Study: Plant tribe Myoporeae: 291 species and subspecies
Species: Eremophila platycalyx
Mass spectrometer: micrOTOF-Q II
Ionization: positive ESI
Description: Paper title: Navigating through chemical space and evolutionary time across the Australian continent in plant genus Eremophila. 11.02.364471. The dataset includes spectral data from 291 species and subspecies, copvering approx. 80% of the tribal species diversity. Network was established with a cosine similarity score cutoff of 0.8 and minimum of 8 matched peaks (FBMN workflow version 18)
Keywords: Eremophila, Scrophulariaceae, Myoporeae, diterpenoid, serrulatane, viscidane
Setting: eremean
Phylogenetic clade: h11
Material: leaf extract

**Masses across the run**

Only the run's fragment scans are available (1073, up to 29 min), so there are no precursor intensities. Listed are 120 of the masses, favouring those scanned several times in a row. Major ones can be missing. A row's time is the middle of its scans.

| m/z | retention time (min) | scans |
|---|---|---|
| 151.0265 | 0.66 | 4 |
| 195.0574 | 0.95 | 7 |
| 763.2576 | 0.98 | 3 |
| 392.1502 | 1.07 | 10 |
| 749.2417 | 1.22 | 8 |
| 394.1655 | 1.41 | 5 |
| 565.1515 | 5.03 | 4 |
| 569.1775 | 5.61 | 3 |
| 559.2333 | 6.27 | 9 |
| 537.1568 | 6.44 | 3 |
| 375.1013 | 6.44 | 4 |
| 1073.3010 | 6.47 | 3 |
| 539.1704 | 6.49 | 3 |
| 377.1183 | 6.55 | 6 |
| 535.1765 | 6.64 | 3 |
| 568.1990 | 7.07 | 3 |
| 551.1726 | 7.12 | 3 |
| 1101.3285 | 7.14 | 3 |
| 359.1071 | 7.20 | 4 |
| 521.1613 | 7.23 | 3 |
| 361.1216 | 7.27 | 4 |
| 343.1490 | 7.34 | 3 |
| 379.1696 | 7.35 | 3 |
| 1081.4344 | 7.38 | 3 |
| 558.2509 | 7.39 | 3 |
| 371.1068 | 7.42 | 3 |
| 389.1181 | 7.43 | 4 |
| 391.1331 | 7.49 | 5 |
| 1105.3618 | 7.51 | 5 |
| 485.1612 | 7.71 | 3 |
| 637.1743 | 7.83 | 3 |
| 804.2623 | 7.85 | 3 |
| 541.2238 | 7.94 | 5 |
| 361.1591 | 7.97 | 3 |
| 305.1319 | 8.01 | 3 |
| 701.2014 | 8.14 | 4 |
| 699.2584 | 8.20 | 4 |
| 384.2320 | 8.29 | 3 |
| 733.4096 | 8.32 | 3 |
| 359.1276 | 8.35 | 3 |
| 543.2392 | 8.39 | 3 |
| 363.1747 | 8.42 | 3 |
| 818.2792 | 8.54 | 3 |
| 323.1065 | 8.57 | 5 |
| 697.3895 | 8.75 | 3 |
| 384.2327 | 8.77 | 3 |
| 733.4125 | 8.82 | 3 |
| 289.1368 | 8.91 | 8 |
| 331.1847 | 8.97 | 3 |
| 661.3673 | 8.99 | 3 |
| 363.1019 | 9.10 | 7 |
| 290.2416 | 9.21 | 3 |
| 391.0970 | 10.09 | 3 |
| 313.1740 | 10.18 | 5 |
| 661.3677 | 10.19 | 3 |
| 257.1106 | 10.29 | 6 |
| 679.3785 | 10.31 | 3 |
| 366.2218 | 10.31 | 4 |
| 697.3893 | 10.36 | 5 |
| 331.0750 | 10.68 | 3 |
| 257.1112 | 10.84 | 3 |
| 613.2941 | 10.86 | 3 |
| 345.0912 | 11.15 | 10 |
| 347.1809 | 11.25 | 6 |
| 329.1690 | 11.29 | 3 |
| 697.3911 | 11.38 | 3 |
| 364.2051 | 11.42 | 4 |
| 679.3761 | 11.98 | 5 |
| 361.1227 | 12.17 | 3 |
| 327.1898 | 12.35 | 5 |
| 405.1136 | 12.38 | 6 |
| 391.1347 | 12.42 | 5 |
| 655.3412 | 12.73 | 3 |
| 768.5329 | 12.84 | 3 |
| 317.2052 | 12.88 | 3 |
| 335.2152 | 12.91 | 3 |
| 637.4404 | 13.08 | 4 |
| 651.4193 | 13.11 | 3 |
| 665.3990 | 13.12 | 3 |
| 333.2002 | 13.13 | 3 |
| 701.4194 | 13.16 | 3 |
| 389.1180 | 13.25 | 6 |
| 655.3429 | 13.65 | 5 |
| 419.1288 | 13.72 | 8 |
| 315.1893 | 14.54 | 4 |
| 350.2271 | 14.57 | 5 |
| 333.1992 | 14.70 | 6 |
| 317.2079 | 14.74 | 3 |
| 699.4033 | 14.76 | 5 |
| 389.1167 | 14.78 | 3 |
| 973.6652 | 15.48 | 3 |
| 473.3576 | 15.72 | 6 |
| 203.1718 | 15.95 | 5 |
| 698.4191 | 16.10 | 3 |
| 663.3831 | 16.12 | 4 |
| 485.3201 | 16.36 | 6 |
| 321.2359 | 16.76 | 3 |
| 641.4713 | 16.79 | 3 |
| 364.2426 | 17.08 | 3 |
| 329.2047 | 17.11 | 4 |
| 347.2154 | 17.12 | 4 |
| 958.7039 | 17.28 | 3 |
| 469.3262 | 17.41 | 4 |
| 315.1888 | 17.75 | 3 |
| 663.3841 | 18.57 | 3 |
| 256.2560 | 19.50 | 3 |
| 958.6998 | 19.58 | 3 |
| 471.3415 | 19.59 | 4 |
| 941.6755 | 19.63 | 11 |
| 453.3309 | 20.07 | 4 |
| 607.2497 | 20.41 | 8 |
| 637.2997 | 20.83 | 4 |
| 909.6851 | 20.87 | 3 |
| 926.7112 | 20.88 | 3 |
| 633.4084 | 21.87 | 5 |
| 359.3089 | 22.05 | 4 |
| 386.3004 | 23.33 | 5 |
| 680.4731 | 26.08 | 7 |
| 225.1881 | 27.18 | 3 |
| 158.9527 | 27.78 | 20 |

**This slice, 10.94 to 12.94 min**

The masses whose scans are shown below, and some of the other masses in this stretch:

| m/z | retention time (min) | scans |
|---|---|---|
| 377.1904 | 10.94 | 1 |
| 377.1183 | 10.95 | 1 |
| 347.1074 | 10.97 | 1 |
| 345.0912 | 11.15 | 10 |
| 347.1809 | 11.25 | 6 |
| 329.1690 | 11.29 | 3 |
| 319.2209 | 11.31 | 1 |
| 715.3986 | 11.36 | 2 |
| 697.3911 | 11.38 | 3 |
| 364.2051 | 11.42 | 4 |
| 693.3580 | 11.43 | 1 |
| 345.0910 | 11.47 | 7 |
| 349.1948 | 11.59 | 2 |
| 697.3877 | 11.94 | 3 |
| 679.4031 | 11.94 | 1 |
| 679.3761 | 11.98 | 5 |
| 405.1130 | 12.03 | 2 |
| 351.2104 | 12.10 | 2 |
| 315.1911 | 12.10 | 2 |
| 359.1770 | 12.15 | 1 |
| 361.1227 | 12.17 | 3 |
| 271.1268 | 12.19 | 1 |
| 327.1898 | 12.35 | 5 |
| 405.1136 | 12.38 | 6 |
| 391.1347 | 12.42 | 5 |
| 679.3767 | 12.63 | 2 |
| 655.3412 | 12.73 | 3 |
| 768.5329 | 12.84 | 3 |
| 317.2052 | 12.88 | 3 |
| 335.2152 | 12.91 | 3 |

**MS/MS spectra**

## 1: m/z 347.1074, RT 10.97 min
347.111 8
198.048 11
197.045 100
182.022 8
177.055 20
Likely formula C18H18O7 ([M+H]+, ion C18H19O7+). Class: Flavonoids.
Fragment ions: m/z 347.111 C18H19O7+ (precursor); m/z 197.045 C9H9O5+ loss of C9H10O2; m/z 177.055 C10H9O3+ loss of C8H10O4
Chance of each structure for C18H18O7 [M+H]+: COc1cc(C2CC(=O)c3c(cc(OC)c(OC)c3O)O2)ccc1O (in silico): 0.13; 3',5-Dihydroxy-4',6,7-trimethoxyflavanone, COc1ccc(C2CC(=O)c3c(cc(OC)c(OC)c3O)O2)cc1O: 0.07; Agestricin D, COc1cc(C2CC(=O)c3c(cc(OC)c(O)c3OC)O2)ccc1O: 0.05; none of these: 0.75

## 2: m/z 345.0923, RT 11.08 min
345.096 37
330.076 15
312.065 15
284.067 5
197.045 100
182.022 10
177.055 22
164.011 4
Tentative composition C18H17O7+. A better scan would help confirm this.
Fragment ions: m/z 345.096 C18H17O7+ (precursor); m/z 197.045 C9H9O5+ loss of C9H8O2; m/z 177.055 C10H9O3+ loss of C8H8O4

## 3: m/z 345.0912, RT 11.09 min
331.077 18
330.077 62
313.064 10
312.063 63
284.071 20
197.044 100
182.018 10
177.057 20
Reads as metal adduct ion.

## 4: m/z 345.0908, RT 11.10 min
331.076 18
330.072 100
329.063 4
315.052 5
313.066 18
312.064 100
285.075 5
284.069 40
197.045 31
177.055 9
Reads as metal adduct ion.

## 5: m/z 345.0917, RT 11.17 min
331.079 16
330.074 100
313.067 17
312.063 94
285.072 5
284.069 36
Tentative composition C18H17O7+.
Chance of each structure for C18H16O7 [M+H]+: Nevadensin, COc1ccc(-c2cc(=O)c3c(O)c(OC)c(O)c(OC)c3o2)cc1: 0.06; COc1cccc(-c2oc3cc(O)cc(O)c3c(=O)c2OC)c1OC: 0.04; none of these: 0.90

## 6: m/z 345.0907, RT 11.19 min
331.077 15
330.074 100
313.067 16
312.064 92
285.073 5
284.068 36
Tentative composition C18H17O7+.
Chance of each structure for C18H16O7 [M+H]+: Nevadensin, COc1ccc(-c2cc(=O)c3c(O)c(OC)c(O)c(OC)c3o2)cc1: 0.06; COc1cccc(-c2oc3cc(O)cc(O)c3c(=O)c2OC)c1OC: 0.04; none of these: 0.90

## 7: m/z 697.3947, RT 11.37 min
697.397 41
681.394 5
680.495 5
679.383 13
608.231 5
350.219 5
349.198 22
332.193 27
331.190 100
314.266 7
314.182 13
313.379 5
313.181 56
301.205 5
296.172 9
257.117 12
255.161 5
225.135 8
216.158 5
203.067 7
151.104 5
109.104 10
Tentative composition C40H57O10+.
Fragment ions: m/z 697.397 C40H57O10+ (precursor); m/z 679.383 C40H55O9+ loss of H2O; m/z 331.190 C20H27O4+; m/z 313.181 C20H25O3+; m/z 257.117 C16H17O3+; m/z 255.161 C14H23O4+; m/z 225.135 C9H21O6+

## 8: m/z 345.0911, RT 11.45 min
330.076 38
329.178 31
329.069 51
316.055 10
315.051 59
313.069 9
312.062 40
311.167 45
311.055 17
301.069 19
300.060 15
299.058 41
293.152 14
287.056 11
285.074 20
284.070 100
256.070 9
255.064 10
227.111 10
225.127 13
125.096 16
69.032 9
Tentative composition C18H17O7+.
Fragment ions: m/z 329.069 C17H13O7+ loss of CH4; m/z 315.051 C16H11O7+ loss of C2H6; m/z 311.055 C17H11O6+; m/z 301.069 C16H13O6+ loss of C2H4O; m/z 299.058 C16H11O6+ loss of C2H6O; m/z 287.056 C15H11O6+ loss of C3H6O; m/z 255.064 C15H11O4+ loss of C3H6O3; m/z 69.032 C4H5O+
Chance of each structure for C18H16O7 [M+H]+: Cirsilineol, COc1cc(-c2cc(=O)c3c(O)c(OC)c(OC)cc3o2)ccc1O: 0.12; COc1cc2c(=O)cc(-c3cc(O)c(O)c(O)c3)oc2c(C)c1OC: 0.03; COc1cc(-c2cc(=O)c3c(OC)cc(O)cc3o2)cc(OC)c1O: 0.03; none of these: 0.82

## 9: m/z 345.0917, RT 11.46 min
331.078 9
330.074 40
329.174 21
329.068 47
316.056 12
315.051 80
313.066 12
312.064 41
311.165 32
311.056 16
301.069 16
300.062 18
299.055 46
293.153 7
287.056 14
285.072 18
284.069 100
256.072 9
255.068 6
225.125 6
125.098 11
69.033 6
Tentative composition C18H17O7+.
Fragment ions: m/z 329.068 C17H13O7+ loss of CH4; m/z 315.051 C16H11O7+ loss of C2H6; m/z 311.056 C17H11O6+; m/z 301.069 C16H13O6+ loss of C2H4O; m/z 299.055 C16H11O6+ loss of C2H6O; m/z 287.056 C15H11O6+ loss of C3H6O; m/z 255.068 C15H11O4+ loss of C3H6O3; m/z 69.033 C4H5O+
Chance of each structure for C18H16O7 [M+H]+: Cirsilineol, COc1cc(-c2cc(=O)c3c(O)c(OC)c(OC)cc3o2)ccc1O: 0.12; COc1cc2c(=O)cc(-c3cc(O)c(O)c(O)c3)oc2c(C)c1OC: 0.03; COc1cc(-c2cc(=O)c3c(OC)cc(O)cc3o2)cc(OC)c1O: 0.03; none of these: 0.82

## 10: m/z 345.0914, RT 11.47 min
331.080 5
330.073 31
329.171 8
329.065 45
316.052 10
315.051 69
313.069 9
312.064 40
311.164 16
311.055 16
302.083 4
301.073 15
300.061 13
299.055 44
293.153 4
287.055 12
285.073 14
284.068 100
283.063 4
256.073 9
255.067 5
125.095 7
Tentative composition C18H17O7+.
Fragment ions: m/z 331.080 C17H15O7+ loss of CH2; m/z 329.065 C17H13O7+ loss of CH4; m/z 315.051 C16H11O7+ loss of C2H6; m/z 311.055 C17H11O6+; m/z 301.073 C16H13O6+ loss of C2H4O; m/z 299.055 C16H11O6+ loss of C2H6O; m/z 287.055 C15H11O6+ loss of C3H6O; m/z 283.063 C16H11O5+ loss of C2H6O2; m/z 255.067 C15H11O4+ loss of C3H6O3
Chance of each structure for C18H16O7 [M+H]+: Cirsilineol, COc1cc(-c2cc(=O)c3c(O)c(OC)c(OC)cc3o2)ccc1O: 0.12; COc1cc2c(=O)cc(-c3cc(O)c(O)c(O)c3)oc2c(C)c1OC: 0.03; COc1cc(-c2cc(=O)c3c(OC)cc(O)cc3o2)cc(OC)c1O: 0.03; none of these: 0.82

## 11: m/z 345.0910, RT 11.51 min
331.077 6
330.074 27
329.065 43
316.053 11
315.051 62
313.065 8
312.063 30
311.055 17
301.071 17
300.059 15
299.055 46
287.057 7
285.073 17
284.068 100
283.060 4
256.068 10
Tentative composition C18H17O7+.
Fragment ions: m/z 329.065 C17H13O7+ loss of CH4; m/z 315.051 C16H11O7+ loss of C2H6; m/z 311.055 C17H11O6+; m/z 301.071 C16H13O6+ loss of C2H4O; m/z 299.055 C16H11O6+ loss of C2H6O; m/z 287.057 C15H11O6+ loss of C3H6O; m/z 283.060 C16H11O5+ loss of C2H6O2
Chance of each structure for C18H16O7 [M+H]+: Cirsilineol, COc1cc(-c2cc(=O)c3c(O)c(OC)c(OC)cc3o2)ccc1O: 0.12; COc1cc2c(=O)cc(-c3cc(O)c(O)c(O)c3)oc2c(C)c1OC: 0.03; COc1cc(-c2cc(=O)c3c(OC)cc(O)cc3o2)cc(OC)c1O: 0.03; none of these: 0.82

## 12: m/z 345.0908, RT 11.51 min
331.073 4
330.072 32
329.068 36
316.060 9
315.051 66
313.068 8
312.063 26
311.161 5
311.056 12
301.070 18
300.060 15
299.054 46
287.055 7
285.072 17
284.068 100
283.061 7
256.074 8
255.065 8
Reads as metal adduct ion.

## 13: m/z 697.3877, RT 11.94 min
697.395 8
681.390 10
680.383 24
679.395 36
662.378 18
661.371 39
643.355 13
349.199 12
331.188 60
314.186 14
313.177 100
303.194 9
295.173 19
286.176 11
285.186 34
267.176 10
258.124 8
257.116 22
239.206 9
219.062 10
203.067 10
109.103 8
Tentative composition C40H57O10+. A better scan would help confirm this.
Fragment ions: m/z 697.395 C40H57O10+ (precursor); m/z 661.371 C40H53O8+ loss of 2 H2O; m/z 643.355 C40H51O7+ loss of 3 H2O; m/z 331.188 C20H27O4+; m/z 313.177 C20H25O3+; m/z 303.194 C19H27O3+; m/z 295.173 C13H27O7+; m/z 285.186 C19H25O2+; m/z 267.176 C19H23O+; m/z 257.116 C16H17O3+

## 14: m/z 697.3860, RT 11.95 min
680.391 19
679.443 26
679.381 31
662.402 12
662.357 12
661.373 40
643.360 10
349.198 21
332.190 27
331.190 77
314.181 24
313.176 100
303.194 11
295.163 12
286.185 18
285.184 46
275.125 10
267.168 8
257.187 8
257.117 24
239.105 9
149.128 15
Tentative composition C40H57O10+. A better scan would help confirm this.
Fragment ions: m/z 679.381 C40H55O9+ loss of H2O; m/z 661.373 C40H53O8+ loss of 2 H2O; m/z 643.360 C40H51O7+ loss of 3 H2O; m/z 331.190 C20H27O4+; m/z 313.176 C20H25O3+; m/z 303.194 C19H27O3+; m/z 285.184 C19H25O2+; m/z 275.125 C16H19O4+; m/z 257.187 C18H25O+; m/z 257.117 C16H17O3+; m/z 239.105 C16H15O2+

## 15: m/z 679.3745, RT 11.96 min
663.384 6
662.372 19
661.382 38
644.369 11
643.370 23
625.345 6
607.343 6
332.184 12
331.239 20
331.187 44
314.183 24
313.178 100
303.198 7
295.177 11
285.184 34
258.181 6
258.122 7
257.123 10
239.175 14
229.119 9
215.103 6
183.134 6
Tentative composition C40H55O9+. Another ion of the same compound would help confirm this.
Fragment ions: m/z 643.370 C40H51O7+ loss of 2 H2O; m/z 625.345 C40H49O6+ loss of 3 H2O; m/z 607.343 C40H47O5+; m/z 331.239 C25H31+; m/z 331.187 C20H27O4+; m/z 313.178 C20H25O3+; m/z 303.198 C19H27O3+; m/z 295.177 C13H27O7+; m/z 285.184 C19H25O2+; m/z 257.123 C9H21O8+

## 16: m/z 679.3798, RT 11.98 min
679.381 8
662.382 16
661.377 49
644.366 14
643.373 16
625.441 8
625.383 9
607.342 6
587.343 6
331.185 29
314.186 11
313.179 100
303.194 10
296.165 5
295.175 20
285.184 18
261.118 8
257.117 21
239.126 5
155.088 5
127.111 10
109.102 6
Tentative composition C40H55O9+. Another ion of the same compound would help confirm this.
Fragment ions: m/z 679.381 C40H55O9+ (precursor); m/z 661.377 C40H53O8+ loss of H2O; m/z 607.342 C40H47O5+; m/z 313.179 C20H25O3+; m/z 303.194 C19H27O3+; m/z 295.175 C13H27O7+; m/z 285.184 C19H25O2+; m/z 257.117 C16H17O3+; m/z 239.126 C13H19O4+; m/z 127.111 C8H15O+; m/z 109.102 C8H13+

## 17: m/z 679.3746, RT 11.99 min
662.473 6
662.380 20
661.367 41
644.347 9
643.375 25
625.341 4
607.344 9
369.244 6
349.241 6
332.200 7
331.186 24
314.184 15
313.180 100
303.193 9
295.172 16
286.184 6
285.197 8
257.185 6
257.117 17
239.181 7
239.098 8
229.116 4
Tentative composition C40H55O9+. Another ion of the same compound would help confirm this.
Fragment ions: m/z 661.367 C40H53O8+ loss of H2O; m/z 625.341 C36H49O9+ loss of C4H6; m/z 607.344 C40H47O5+; m/z 331.186 C20H27O4+; m/z 313.180 C20H25O3+; m/z 303.193 C19H27O3+; m/z 257.117 C16H17O3+; m/z 239.181 C18H23+

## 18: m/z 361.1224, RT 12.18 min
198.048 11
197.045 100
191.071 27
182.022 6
Likely formula C19H20O7 ([M+H]+, ion C19H21O7+).
Fragment ions: m/z 197.045 C9H9O5+ loss of C10H12O2; m/z 191.071 C11H11O3+ loss of C8H10O4
Chance of each structure for C19H20O7 [M+H]+: COc1ccc(C2CC(=O)c3c(cc(OC)c(OC)c3O)O2)cc1OC: 0.15; COc1ccc(C2CC(=O)c3c(cc(OC)c(O)c3OC)O2)cc1OC: 0.04; none of these: 0.81

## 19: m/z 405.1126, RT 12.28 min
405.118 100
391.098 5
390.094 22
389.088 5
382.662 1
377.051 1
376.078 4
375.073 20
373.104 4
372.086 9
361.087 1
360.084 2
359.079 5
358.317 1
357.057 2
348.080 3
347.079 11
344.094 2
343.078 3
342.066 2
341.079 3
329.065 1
Tentatively 5,3'-Dihydroxy-3,6,7,4',5'-pentamethoxyflavone, COc1cc(-c2oc3cc(OC)c(OC)c(O)c3c(=O)c2OC)cc(O)c1OC or a related isomer (C20H20O9, [M+H]+). Class: Flavonoids.
Fragment ions: m/z 405.118 C20H21O9+ (precursor); m/z 389.088 C19H17O9+ loss of CH4; m/z 375.073 C18H15O9+ loss of C2H6; m/z 361.087 C18H17O8+ loss of C2H4O; m/z 359.079 C18H15O8+ loss of C2H6O; m/z 357.057 C18H13O8+; m/z 347.079 C17H15O8+ loss of C3H6O; m/z 343.078 C18H15O7+ loss of C2H6O2; m/z 329.065 C17H13O7+ loss of C3H8O2

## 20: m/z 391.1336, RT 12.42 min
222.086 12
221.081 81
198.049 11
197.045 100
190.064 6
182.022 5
Tentative composition C20H23O8+.
Fragment ions: m/z 221.081 C12H13O4+ loss of C8H10O4; m/z 197.045 C9H9O5+ loss of C11H14O3

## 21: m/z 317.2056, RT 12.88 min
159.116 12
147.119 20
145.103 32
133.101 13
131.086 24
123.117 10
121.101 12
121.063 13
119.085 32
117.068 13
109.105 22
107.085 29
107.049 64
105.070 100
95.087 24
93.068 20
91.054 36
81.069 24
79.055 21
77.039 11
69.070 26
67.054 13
Likely formula C20H28O3 ([M+H]+, ion C20H29O3+).
Fragment ions: m/z 159.116 C12H15+ loss of C8H14O3; m/z 145.103 C11H13+ loss of C9H16O3; m/z 133.101 C10H13+ loss of C10H16O3; m/z 131.086 C10H11+ loss of C10H18O3; m/z 123.117 C9H15+ loss of C11H14O3; m/z 121.101 C9H13+ loss of C11H16O3; m/z 121.063 C8H9O+ loss of C12H20O2; m/z 119.085 C9H11+ loss of C11H18O3; m/z 117.068 C9H9+; m/z 107.085 C8H11+; m/z 107.049 C7H7O+; m/z 105.070 C8H9+; m/z 95.087 C7H11+; m/z 93.068 C7H9+; m/z 91.054 C7H7+; m/z 81.069 C6H9+; m/z 79.055 C6H7+; m/z 77.039 C6H5+; m/z 69.070 C5H9+; m/z 67.054 C5H7+

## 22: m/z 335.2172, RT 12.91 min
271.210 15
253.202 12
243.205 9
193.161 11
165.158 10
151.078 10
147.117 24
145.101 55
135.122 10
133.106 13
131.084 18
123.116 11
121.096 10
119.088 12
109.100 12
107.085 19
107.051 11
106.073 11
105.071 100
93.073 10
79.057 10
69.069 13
Tentative composition C20H31O4+. Another ion of the same compound would help confirm this.
Fragment ions: m/z 147.117 C11H15+ loss of C9H16O4; m/z 145.101 C11H13+ loss of C9H18O4; m/z 131.084 C10H11+; m/z 123.116 C9H15+; m/z 109.100 C8H13+; m/z 107.085 C8H11+; m/z 105.071 C8H9+; m/z 69.069 C5H9+

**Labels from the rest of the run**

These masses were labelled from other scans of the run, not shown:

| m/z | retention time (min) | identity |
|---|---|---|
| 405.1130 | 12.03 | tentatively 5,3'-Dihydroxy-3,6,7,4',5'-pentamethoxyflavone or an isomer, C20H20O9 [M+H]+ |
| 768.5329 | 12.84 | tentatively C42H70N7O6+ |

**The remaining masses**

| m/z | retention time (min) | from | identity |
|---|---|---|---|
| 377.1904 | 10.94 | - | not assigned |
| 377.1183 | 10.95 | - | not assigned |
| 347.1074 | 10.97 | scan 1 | probably C18H18O7 [M+H]+ |
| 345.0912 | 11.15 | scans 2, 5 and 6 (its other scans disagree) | tentatively C18H17O7+ |
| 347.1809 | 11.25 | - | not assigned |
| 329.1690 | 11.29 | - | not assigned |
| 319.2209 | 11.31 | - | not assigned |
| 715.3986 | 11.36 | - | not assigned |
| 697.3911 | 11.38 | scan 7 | tentatively C40H57O10+ |
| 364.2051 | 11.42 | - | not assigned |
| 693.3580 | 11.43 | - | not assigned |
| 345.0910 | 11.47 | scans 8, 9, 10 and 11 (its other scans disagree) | tentatively C18H17O7+ |
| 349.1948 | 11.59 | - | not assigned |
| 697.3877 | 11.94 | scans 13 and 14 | tentatively C40H57O10+ |
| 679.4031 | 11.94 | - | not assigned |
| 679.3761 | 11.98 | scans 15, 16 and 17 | tentatively C40H55O9+ |
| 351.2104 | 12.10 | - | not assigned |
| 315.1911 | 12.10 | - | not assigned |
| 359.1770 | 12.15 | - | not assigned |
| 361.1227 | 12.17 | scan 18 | probably C19H20O7 [M+H]+ |
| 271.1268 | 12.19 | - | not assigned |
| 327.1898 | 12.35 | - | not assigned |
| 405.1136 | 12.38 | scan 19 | tentatively 5,3'-Dihydroxy-3,6,7,4',5'-pentamethoxyflavone or an isomer, C20H20O9 [M+H]+ |
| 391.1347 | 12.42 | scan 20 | tentatively C20H23O8+ |
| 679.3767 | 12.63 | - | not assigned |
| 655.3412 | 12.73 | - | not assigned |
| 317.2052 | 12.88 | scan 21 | probably C20H28O3 [M+H]+ |
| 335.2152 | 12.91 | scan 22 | tentatively C20H31O4+ |